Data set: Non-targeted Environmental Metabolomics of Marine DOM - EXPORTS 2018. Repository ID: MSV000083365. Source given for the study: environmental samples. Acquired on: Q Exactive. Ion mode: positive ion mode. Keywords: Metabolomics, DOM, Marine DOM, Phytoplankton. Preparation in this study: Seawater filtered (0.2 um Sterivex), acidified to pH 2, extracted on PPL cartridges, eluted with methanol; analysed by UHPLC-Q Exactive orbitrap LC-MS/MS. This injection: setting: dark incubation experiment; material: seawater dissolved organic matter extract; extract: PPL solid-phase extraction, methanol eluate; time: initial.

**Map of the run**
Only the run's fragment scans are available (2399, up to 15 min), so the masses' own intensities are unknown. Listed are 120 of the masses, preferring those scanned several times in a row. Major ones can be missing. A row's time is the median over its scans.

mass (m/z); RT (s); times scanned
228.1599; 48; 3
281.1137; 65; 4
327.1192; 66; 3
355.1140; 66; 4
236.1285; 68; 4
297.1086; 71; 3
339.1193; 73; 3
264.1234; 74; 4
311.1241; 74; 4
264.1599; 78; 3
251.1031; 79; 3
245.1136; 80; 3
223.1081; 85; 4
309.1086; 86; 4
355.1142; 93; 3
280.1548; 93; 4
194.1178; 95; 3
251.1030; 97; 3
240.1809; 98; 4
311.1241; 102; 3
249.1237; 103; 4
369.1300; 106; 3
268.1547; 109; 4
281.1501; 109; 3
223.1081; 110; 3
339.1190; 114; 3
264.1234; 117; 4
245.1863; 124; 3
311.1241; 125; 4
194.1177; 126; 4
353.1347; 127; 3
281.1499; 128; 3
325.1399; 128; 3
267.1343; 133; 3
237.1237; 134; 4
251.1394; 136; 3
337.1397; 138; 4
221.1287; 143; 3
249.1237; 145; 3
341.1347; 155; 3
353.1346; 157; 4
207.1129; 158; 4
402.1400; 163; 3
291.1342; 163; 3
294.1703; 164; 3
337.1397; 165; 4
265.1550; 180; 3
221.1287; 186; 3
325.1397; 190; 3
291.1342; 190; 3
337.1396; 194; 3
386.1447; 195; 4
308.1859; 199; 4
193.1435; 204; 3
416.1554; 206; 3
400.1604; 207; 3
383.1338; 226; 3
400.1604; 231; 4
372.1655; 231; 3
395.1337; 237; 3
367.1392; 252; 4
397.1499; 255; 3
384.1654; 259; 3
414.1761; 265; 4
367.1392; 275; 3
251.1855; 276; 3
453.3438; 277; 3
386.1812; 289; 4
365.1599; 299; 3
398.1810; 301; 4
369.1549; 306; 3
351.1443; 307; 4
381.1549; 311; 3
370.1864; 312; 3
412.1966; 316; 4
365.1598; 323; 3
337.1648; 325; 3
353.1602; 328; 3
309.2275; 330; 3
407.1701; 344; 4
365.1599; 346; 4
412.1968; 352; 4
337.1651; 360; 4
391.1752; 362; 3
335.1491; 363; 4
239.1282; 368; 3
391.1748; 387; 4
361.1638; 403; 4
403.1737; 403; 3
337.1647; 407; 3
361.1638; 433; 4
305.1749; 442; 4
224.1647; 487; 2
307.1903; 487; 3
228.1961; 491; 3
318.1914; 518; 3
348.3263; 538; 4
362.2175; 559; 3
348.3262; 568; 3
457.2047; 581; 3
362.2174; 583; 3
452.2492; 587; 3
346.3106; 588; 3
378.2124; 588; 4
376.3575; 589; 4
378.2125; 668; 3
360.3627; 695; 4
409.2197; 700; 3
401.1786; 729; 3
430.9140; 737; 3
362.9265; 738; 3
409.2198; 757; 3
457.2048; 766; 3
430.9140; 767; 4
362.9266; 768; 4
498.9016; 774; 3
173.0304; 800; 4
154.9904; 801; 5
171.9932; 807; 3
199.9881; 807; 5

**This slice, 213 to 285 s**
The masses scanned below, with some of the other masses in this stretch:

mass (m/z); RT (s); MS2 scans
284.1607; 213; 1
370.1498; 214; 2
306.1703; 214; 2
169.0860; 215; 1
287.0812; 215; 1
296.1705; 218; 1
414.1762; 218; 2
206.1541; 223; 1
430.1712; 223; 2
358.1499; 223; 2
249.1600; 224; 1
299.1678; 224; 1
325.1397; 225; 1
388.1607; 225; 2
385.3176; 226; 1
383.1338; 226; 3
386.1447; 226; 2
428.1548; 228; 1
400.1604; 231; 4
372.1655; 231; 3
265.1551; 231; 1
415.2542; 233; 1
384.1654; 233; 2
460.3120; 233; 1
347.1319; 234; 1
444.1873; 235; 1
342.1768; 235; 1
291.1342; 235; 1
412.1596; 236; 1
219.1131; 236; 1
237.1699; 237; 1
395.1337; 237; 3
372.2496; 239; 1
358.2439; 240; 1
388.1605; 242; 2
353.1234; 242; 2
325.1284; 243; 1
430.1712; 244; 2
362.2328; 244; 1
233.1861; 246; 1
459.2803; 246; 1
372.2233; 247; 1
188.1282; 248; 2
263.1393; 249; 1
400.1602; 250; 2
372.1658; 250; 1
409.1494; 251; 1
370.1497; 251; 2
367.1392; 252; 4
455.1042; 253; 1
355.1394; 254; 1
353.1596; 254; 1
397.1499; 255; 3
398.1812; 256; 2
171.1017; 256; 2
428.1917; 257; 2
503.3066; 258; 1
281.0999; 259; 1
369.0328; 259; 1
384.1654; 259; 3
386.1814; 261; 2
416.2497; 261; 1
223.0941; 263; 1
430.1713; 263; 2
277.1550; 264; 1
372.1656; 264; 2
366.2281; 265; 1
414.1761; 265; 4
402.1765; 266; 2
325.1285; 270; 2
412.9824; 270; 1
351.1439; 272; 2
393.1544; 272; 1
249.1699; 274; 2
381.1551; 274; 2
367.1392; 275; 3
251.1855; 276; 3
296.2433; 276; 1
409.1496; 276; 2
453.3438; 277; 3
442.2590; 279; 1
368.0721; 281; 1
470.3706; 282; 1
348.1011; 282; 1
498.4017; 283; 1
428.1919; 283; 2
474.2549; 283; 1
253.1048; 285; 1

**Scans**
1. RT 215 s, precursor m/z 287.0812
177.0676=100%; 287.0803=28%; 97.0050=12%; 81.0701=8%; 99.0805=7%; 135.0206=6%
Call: [M+H]+ of C9H20O6P2, probably CCC1(COP(C)(=O)OC)COP(C)(=O)OC1. Estimated probability 0.78. Likely class: Organooxygen compounds.
Ranked candidates for C9H20O6P2 [M+H]+:
  CCC1(COP(C)(=O)OC)COP(C)(=O)OC1 78%
  none of these 22%
Fragment ions:
  81.0701: C6H9+
  97.0050: CH6O3P+
  99.0805: C6H11O+
  135.0206: C4H8O3P+
  177.0676: C7H14O3P+
  287.0803: C9H21O6P2+ (precursor)

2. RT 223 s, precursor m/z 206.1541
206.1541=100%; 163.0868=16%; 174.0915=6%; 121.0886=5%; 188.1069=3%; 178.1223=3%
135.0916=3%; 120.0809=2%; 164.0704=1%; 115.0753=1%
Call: Tentative composition C13H20NO+. The call may need more than this one scan.

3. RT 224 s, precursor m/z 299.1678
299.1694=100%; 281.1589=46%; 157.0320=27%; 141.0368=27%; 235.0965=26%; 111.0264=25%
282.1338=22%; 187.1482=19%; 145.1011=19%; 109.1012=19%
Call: Small ions: 109.1012 C8H13+. Formula: undetermined. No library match.

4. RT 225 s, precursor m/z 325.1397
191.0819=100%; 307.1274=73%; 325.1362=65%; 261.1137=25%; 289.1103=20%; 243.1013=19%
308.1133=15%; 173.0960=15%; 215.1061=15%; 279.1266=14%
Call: Mass differences fit NH3 to 308.1133. Formula: undetermined. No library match.

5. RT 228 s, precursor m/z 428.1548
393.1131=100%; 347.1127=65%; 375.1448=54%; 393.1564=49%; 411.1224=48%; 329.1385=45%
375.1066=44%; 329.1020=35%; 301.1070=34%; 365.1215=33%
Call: Ion C19H26NO10+, likely [M+NH4]+ of C19H22O10; structure open. Estimated probability 0.88.
Fragment ions:
  301.1070: C17H17O5+
  329.1020: C18H17O6+
  347.1127: C18H19O7+
  375.1066: C19H19O8+ (loss of 2 H2O + NH3)

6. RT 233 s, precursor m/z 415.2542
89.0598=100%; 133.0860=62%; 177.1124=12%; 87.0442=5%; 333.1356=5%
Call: [M+H]+ of C18H38O10, probably Nonaethylene glycol, OCCOCCOCCOCCOCCOCCOCCOCCOCCO. This scan alone may not settle the call. Estimated probability 0.77.
Ranked candidates for C18H38O10 [M+H]+:
  Nonaethylene glycol, OCCOCCOCCOCCOCCOCCOCCOCCOCCO 77%
  none of these 23%
Fragment ions:
  87.0442: C4H7O2+
  89.0598: C4H9O2+
  133.0860: C6H13O3+
  177.1124: C8H17O4+

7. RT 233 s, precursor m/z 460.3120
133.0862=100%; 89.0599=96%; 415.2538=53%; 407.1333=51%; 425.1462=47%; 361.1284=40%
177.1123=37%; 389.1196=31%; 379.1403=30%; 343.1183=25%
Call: Tentative composition C20H46NO10+. This scan alone may not settle the call. Much of the strong signal is not assigned to this ion.

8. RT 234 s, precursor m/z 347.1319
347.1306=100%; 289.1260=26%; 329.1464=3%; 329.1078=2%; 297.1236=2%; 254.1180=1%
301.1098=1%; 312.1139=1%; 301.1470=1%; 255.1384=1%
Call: Likely metal adduct ion. Estimated probability 0.51.

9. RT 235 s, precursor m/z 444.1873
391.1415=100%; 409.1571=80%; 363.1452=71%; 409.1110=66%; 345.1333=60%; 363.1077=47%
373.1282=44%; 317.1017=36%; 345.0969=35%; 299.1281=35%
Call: Ion C20H30NO10+, likely [M+NH4]+ of C20H26O10; structure open. Estimated probability 0.97.
Fragment ions:
  299.1281: C18H19O4+
  317.1017: C17H17O6+
  345.0969: C18H17O7+
  345.1333: C19H21O6+
  363.1077: C18H19O8+
  373.1282: C20H21O7+

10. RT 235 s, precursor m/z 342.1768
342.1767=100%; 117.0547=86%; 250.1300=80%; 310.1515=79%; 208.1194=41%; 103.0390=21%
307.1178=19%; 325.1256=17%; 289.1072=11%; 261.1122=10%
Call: The ion is C13H28NO9+. This scan alone may not settle the call.

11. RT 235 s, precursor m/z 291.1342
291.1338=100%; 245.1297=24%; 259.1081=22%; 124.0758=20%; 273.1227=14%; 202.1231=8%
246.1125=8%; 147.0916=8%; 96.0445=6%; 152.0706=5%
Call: The ion is C15H19N2O4+. Estimated probability 0.99.
Fragment ions:
  96.0445: C5H6NO+
  124.0758: C7H10NO+
  147.0916: C9H11N2+
  152.0706: C8H10NO2+
  202.1231: C13H16NO+ (loss of C2H3NO3)
  246.1125: C14H16NO3+ (loss of CH3NO)
  259.1081: C14H15N2O3+ (loss of CH4O)
  273.1227: C15H17N2O3+ (loss of H2O)
  291.1338: C15H19N2O4+ (precursor)

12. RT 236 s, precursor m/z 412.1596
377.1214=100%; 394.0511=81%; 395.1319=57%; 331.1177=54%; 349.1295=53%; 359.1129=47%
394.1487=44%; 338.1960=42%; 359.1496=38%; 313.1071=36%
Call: The ion is C19H26NO9+.

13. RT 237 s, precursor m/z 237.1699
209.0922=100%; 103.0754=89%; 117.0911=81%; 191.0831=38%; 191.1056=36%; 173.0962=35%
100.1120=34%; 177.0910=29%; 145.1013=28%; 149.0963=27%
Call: Small ions: 117.0911 C6H13O2+, 103.0754 C5H11O2+, 100.1120 C6H14N+. Formula: undetermined. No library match.

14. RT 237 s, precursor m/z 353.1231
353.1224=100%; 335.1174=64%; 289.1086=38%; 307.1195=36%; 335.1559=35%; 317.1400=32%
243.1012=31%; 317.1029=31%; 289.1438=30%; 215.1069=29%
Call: Tentative composition C17H21O8+. Estimated probability 0.60.
Fragment ions:
  215.1069: C14H15O2+
  243.1012: C15H15O3+
  317.1029: C17H17O6+ (loss of 2 H2O)
  353.1224: C17H21O8+ (precursor)

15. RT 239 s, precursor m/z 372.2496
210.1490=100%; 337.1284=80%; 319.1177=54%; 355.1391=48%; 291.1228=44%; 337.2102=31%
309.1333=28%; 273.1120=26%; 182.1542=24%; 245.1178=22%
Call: The ion is C18H34N3O5+. This scan alone may not settle the call. Much of the strong signal is not assigned to this ion.

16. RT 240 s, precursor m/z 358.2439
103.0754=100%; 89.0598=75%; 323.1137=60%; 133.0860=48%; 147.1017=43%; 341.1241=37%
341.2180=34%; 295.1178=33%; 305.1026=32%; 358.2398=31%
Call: [M+NH4]+ of C15H32O8; a weak lead is COCCOCCOCCOCCOCCOCCOCCO or something close to it. Estimated probability 0.51. Likely class: Organooxygen compounds.
Ranked candidates for C15H32O8 [M+NH4]+:
  COCCOCCOCCOCCOCCOCCOCCO 40%
  none of these 60%
Fragment ions:
  89.0598: C4H9O2+
  103.0754: C5H11O2+
  133.0860: C6H13O3+
  147.1017: C7H15O3+
  341.2180: C15H33O8+ (loss of NH3)
  358.2398: C15H36NO8+ (precursor)

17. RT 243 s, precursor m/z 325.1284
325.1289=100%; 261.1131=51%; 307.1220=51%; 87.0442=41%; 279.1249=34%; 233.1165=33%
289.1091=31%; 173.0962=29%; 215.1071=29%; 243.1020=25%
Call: Ion C16H21O7+, likely [M+H]+ of C16H20O7; structure open. Estimated probability 0.83.
Fragment ions:
  87.0442: C4H7O2+
  173.0962: C12H13O+
  215.1071: C14H15O2+
  233.1165: C14H17O3+ (loss of C2H4O4)
  243.1020: C15H15O3+
  261.1131: C15H17O4+ (loss of CH2O2 + H2O)
  325.1289: C16H21O7+ (precursor)

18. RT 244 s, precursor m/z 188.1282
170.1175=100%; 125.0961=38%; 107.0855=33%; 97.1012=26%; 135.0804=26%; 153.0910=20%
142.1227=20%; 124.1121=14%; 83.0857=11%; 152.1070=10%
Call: Tentatively 9-amino-9-oxononanoic acid, NC(=O)CCCCCCCC(=O)O (C9H17NO3, [M+H]+). Estimated probability 0.53. Likely class: Fatty Acyls.
Ranked candidates for C9H17NO3 [M+H]+:
  9-amino-9-oxononanoic acid, NC(=O)CCCCCCCC(=O)O 53%
  8-amino-7-oxononanoic acid, CC(N)C(=O)CCCCCC(=O)O 7%
  8-amino-2-methyl-8-oxooctanoic acid, CC(CCCCCC(N)=O)C(=O)O 5%
  none of these 35%
Fragment ions:
  83.0857: C6H11+
  97.1012: C7H13+ (loss of C2H5NO3)
  107.0855: C8H11+
  124.1121: C8H14N+ (loss of CH2O2 + H2O)
  125.0961: C8H13O+ (loss of CH5NO2)
  135.0804: C9H11O+ (loss of 2 H2O + NH3)
  142.1227: C8H16NO+ (loss of CH2O2)
  152.1070: C9H14NO+ (loss of 2 H2O)
  153.0910: C9H13O2+ (loss of H2O + NH3)
  170.1175: C9H16NO2+ (loss of H2O)

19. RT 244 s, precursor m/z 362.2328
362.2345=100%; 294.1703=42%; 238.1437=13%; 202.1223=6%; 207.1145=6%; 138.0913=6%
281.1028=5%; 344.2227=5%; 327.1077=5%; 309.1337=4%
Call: Ion C21H32NO4+, likely [M+H]+ of C21H31NO4; structure open. Estimated probability 0.80.
Fragment ions:
  138.0913: C8H12NO+
  202.1223: C13H16NO+
  238.1437: C13H20NO3+
  294.1703: C16H24NO4+ (loss of C5H8)
  344.2227: C21H30NO3+ (loss of H2O)
  362.2345: C21H32NO4+ (precursor)

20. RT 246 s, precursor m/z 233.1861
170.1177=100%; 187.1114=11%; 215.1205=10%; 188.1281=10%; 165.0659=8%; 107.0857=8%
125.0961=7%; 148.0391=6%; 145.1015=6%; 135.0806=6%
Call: Tentative composition C11H25N2O3+. The call may need more than this one scan. Estimated probability 0.73.
Fragment ions:
  107.0857: C8H11+
  125.0961: C8H13O+
  170.1177: C9H16NO2+
  188.1281: C9H18NO3+ (loss of C2H7N)

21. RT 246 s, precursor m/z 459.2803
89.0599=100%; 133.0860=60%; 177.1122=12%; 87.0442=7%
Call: [M+H]+ of C20H42O11, probably decaethylene glycol, OCCOCCOCCOCCOCCOCCOCCOCCOCCOCCO. Estimated probability 0.90. Likely class: Organooxygen compounds.
Ranked candidates for C20H42O11 [M+H]+:
  decaethylene glycol, OCCOCCOCCOCCOCCOCCOCCOCCOCCOCCO 90%
  none of these 10%
Fragment ions:
  87.0442: C4H7O2+
  89.0599: C4H9O2+
  133.0860: C6H13O3+
  177.1122: C8H17O4+

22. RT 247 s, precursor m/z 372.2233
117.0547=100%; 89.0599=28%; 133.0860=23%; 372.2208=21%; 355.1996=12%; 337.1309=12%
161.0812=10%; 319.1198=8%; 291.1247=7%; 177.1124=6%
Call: [M+NH4]+ of C15H30O9; a weak lead is COC(=O)COCCOCCOCCOCCOCCOCCO or something close to it. Estimated probability 0.52. Likely class: Carboxylic acids and derivatives.
Ranked candidates for C15H30O9 [M+NH4]+:
  COC(=O)COCCOCCOCCOCCOCCOCCO 17%
  O=C(O)CCOCCOCCOCCOCCOCCOCCO 4%
  none of these 79%
Fragment ions:
  89.0599: C4H9O2+
  117.0547: C5H9O3+
  133.0860: C6H13O3+
  161.0812: C7H13O4+
  177.1124: C8H17O4+
  372.2208: C15H34NO9+ (precursor)

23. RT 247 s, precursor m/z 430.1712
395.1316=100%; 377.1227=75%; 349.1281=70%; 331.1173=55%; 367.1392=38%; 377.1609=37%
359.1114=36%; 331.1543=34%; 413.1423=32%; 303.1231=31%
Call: Ion C19H28NO10+, likely [M+NH4]+ of C19H24O10; structure open. Estimated probability 0.96.
Fragment ions:
  303.1231: C17H19O5+
  331.1173: C18H19O6+
  349.1281: C18H21O7+
  367.1392: C18H23O8+ (loss of CH5NO2)
  377.1227: C19H21O8+ (loss of 2 H2O + NH3)

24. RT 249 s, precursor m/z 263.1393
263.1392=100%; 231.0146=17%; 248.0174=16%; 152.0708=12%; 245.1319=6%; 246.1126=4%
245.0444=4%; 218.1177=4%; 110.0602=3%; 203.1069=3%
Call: Tentative composition C14H19N2O3+. This scan alone may not settle the call.

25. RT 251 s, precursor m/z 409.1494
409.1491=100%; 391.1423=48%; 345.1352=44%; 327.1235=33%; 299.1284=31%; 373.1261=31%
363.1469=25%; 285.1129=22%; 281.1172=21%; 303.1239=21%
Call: The ion is C20H25O9+. Estimated probability 1.00.
Fragment ions:
  281.1172: C18H17O3+
  285.1129: C17H17O4+
  299.1284: C18H19O4+
  327.1235: C19H19O5+
  409.1491: C20H25O9+ (precursor)

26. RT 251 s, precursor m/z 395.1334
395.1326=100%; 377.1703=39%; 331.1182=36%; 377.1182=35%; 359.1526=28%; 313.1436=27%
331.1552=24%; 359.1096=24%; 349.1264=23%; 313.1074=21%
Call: Ion C19H23O9+, likely [M+H]+ of C19H22O9; structure open. Estimated probability 0.93.
Fragment ions:
  313.1074: C18H17O5+
  331.1182: C18H19O6+ (loss of CH2O2 + H2O)
  395.1326: C19H23O9+ (precursor)

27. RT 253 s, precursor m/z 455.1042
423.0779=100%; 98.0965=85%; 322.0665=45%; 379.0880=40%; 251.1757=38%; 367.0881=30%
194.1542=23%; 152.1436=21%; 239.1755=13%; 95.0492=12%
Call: Mass differences fit CH4O to 423.0779. Small ions: 152.1436 C10H18N+, 98.0965 C6H12N+, 95.0492 C6H7O+. Ranked ion formulas (unconfirmed): C20H24ClN2O6S+, score 0.25. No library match.

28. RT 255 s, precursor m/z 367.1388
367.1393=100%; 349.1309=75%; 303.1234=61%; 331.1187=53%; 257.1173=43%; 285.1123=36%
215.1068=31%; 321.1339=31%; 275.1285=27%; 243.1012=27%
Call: Ion C18H23O8+, likely [M+H]+ of C18H22O8; structure open. Estimated probability 0.87.
Fragment ions:
  215.1068: C14H15O2+
  243.1012: C15H15O3+
  257.1173: C16H17O3+
  275.1285: C16H19O4+ (loss of C2H4O4)
  285.1123: C17H17O4+
  303.1234: C17H19O5+ (loss of CH2O2 + H2O)
  321.1339: C17H21O6+ (loss of CH2O2)
  331.1187: C18H19O6+ (loss of 2 H2O)
  367.1393: C18H23O8+ (precursor)

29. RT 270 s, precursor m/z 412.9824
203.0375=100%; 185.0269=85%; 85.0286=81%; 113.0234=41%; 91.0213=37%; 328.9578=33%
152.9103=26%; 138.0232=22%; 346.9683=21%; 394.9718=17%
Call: Likely metal adduct ion. Estimated probability 0.55.

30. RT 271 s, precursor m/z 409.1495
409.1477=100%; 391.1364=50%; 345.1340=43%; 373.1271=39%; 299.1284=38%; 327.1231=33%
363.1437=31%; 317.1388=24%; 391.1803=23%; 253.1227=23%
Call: The ion is C20H25O9+. Estimated probability 1.00.
Fragment ions:
  253.1227: C17H17O2+
  299.1284: C18H19O4+
  317.1388: C18H21O5+ (loss of C2H4O4)
  327.1231: C19H19O5+
  345.1340: C19H21O6+ (loss of CH2O2 + H2O)
  363.1437: C19H23O7+ (loss of CH2O2)
  409.1477: C20H25O9+ (precursor)

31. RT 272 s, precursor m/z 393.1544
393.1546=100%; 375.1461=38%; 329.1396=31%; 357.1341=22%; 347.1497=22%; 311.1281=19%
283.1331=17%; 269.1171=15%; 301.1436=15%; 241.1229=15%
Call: Ion C20H25O8+, likely [M+H]+ of C20H24O8; structure open. Estimated probability 0.90.
Fragment ions:
  241.1229: C16H17O2+
  269.1171: C17H17O3+
  283.1331: C18H19O3+
  301.1436: C18H21O4+ (loss of C2H4O4)
  311.1281: C19H19O4+
  347.1497: C19H23O6+ (loss of CH2O2)
  357.1341: C20H21O6+ (loss of 2 H2O)
  393.1546: C20H25O8+ (precursor)

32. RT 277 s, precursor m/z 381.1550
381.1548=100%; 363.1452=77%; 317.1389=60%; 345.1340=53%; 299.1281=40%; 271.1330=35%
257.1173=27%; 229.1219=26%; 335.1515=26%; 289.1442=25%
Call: Ion C19H25O8+, likely [M+H]+ of C19H24O8; structure open. Estimated probability 0.95.
Fragment ions:
  229.1219: C15H17O2+
  257.1173: C16H17O3+
  271.1330: C17H19O3+
  289.1442: C17H21O4+ (loss of C2H4O4)
  299.1281: C18H19O4+
  317.1389: C18H21O5+ (loss of CH2O2 + H2O)
  345.1340: C19H21O6+ (loss of 2 H2O)
  381.1548: C19H25O8+ (precursor)

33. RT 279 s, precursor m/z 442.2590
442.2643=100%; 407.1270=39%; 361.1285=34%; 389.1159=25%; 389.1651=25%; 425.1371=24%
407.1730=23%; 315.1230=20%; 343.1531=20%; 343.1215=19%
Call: Formula: undetermined. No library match.

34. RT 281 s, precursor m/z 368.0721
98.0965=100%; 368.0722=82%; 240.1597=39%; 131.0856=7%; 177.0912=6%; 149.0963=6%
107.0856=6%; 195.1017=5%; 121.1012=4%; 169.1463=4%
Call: Small ions: 149.0963 C10H13O+, 131.0856 C10H11+, 107.0856 C8H11+, 98.0965 C6H12N+. Formula: undetermined. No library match.

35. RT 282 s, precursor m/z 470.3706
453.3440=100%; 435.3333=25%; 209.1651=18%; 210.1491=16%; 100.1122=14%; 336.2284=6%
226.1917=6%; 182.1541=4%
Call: Tentatively O=C1CCCCC(=O)NCCCCCCNC(=O)CCCCC(=O)NCCCCCCN1 (C24H44N4O4, [M+NH4]+). Estimated probability 0.68. Likely class: Lactams.
Ranked candidates for C24H44N4O4 [M+NH4]+:
  O=C1CCCCC(=O)NCCCCCCNC(=O)CCCCC(=O)NCCCCCCN1 68%
  none of these 32%
Fragment ions:
  100.1122: C6H14N+
  182.1541: C11H20NO+
  209.1651: C12H21N2O+
  210.1491: C12H20NO2+
  226.1917: C12H24N3O+
  435.3333: C24H43N4O3+ (loss of H2O + NH3)
  453.3440: C24H45N4O4+ (loss of NH3)

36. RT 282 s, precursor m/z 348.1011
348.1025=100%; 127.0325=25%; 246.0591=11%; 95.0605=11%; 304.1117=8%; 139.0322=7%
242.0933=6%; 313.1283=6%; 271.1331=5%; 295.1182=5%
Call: Ion C16H18N3O4S+, likely [M+H]+ of C16H17N3O4S; structure open. Estimated probability 0.83.
Fragment ions:
  95.0605: C5H7N2+
  127.0325: C5H7N2S+
  139.0322: C6H7N2S+
  242.0933: C13H12N3O2+
  246.0591: C13H12NO2S+
  304.1117: C15H18N3O2S+ (loss of CO2)
  348.1025: C16H18N3O4S+ (precursor)

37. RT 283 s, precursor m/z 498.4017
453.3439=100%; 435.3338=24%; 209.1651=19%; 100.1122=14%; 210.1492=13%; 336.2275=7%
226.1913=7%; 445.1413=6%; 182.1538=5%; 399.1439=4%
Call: Tentative composition C25H56NO8+. The call may need more than this one scan.

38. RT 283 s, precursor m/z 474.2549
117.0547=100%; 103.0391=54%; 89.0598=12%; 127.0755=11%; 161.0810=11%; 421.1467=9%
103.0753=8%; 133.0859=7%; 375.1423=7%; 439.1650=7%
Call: [M+NH4]+ of C19H36O12; a weak lead is COC(=O)COCCOCCOCCOCCOCCOCCOCCOCC(=O)O or something close to it. Estimated probability 0.51. Likely class: Carboxylic acids and derivatives.
Ranked candidates for C19H36O12 [M+NH4]+:
  COC(=O)COCCOCCOCCOCCOCCOCCOCCOCC(=O)O 21%
  none of these 79%
Fragment ions:
  89.0598: C4H9O2+
  103.0391: C4H7O3+
  103.0753: C5H11O2+
  117.0547: C5H9O3+
  127.0755: C7H11O2+
  133.0859: C6H13O3+
  161.0810: C7H13O4+

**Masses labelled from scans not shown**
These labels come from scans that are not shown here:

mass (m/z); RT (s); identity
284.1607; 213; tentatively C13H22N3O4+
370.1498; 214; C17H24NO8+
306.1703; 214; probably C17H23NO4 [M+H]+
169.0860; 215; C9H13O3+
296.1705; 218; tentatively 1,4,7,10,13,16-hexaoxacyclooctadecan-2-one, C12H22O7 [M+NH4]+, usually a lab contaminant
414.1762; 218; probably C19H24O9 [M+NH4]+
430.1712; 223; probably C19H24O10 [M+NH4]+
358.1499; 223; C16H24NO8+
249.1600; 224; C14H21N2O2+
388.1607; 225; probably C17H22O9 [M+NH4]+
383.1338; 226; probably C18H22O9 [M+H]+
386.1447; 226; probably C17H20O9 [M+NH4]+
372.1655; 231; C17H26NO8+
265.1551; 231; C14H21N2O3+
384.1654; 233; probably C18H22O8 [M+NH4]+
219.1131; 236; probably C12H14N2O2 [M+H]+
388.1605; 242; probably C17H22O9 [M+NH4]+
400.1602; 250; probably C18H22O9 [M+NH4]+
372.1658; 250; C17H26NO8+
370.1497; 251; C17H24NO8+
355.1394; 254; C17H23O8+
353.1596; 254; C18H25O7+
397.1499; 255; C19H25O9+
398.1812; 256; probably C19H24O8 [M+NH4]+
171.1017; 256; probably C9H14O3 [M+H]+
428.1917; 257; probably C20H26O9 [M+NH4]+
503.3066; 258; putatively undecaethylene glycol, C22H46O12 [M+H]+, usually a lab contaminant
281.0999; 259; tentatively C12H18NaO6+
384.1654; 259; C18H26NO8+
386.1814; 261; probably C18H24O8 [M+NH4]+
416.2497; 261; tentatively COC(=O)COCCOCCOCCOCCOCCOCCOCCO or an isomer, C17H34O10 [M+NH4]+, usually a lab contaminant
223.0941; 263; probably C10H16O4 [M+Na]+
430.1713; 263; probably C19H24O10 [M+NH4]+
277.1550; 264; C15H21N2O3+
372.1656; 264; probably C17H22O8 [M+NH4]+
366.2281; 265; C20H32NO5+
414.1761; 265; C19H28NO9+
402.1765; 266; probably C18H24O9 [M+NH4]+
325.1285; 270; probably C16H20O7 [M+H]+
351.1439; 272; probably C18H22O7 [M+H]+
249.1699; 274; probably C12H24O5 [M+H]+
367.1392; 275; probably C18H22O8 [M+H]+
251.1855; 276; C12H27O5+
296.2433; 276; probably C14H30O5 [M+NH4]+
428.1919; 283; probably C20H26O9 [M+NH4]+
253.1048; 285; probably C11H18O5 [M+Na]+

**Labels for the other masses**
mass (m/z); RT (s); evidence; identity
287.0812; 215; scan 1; likely CCC1(COP(C)(=O)OC)COP(C)(=O)OC1, C9H20O6P2 [M+H]+, usually a lab contaminant
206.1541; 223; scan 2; tentatively C13H20NO+
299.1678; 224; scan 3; unassigned
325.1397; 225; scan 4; unassigned
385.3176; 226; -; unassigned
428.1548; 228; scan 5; probably C19H22O10 [M+NH4]+
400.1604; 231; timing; probably [M+NH4]+ of the molecule that gives 383.1338 (C18H22O9)
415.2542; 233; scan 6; likely Nonaethylene glycol, C18H38O10 [M+H]+, usually a lab contaminant
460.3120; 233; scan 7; tentatively C20H46NO10+ (the spectrum may be mixed), in a PEG-type series, so probably a contaminant
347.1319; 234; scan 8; probably a metal adduct ion
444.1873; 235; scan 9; probably C20H26O10 [M+NH4]+
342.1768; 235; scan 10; probably C13H28NO9+
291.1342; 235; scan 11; C15H19N2O4+
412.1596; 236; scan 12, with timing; probably [M+NH4]+ of the molecule that gives 395.1337 (C19H22O9)
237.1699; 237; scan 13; unassigned
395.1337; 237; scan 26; probably C19H22O9 [M+H]+
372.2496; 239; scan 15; probably C18H34N3O5+ (the spectrum may be mixed)
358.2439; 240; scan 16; tentatively COCCOCCOCCOCCOCCOCCOCCO or an isomer, C15H32O8 [M+NH4]+, usually a lab contaminant
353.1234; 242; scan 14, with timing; probably [M+H-H2O]+ of the molecule that gives 388.1605 (C17H22O9)
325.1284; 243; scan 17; probably C16H20O7 [M+H]+
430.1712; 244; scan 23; probably C19H24O10 [M+NH4]+
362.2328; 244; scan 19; probably C21H31NO4 [M+H]+
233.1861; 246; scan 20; tentatively C11H25N2O3+
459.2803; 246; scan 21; likely decaethylene glycol, C20H42O11 [M+H]+, usually a lab contaminant
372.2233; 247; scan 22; tentatively COC(=O)COCCOCCOCCOCCOCCOCCO or an isomer, C15H30O9 [M+NH4]+, usually a lab contaminant
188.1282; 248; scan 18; tentatively 9-amino-9-oxononanoic acid, C9H17NO3 [M+H]+
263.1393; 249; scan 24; tentatively C14H19N2O3+
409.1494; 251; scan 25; C20H25O9+
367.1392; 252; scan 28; probably C18H22O8 [M+H]+
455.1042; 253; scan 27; unassigned
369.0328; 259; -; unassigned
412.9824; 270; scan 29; probably a metal adduct ion
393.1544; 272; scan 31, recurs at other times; probably C20H24O8 [M+H]+ (perhaps background, or a peak's tail)
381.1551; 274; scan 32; probably C19H24O8 [M+H]+
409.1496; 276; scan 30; C20H25O9+
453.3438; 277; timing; probably [M+H]+ of the molecule that gives 470.3706 (tentatively O=C1CCCCC(=O)NCCCCCCNC(=O)CCCCC(=O)NCCCCCCN1), usually a lab contaminant
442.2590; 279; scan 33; unassigned
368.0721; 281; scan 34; unassigned
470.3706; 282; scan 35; tentatively O=C1CCCCC(=O)NCCCCCCNC(=O)CCCCC(=O)NCCCCCCN1, C24H44N4O4 [M+NH4]+, usually a lab contaminant
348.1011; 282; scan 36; probably C16H17N3O4S [M+H]+
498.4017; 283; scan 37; tentatively C25H56NO8+
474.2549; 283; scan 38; tentatively COC(=O)COCCOCCOCCOCCOCCOCCOCCOCC(=O)O or an isomer, C19H36O12 [M+NH4]+, usually a lab contaminant

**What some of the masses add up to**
- At 226 s, 2 masses probably come from one molecule, C18H22O9: 383.1338 [M+H]+ and 400.1604 [M+NH4]+.
- At 237 s, 2 masses probably come from one molecule, C19H22O9: 395.1337 [M+H]+ and 412.1596 [M+NH4]+.
- At 242 s, 2 masses probably come from one molecule, C17H22O9: 388.1605 [M+NH4]+ and 353.1234 [M+H-H2O]+.
- At 282 s, 2 masses probably come from one molecule, tentatively O=C1CCCCC(=O)NCCCCCCNC(=O)CCCCC(=O)NCCCCCCN1 (C24H44N4O4), usually a lab contaminant: 470.3706 [M+NH4]+ and 453.3438 [M+H]+.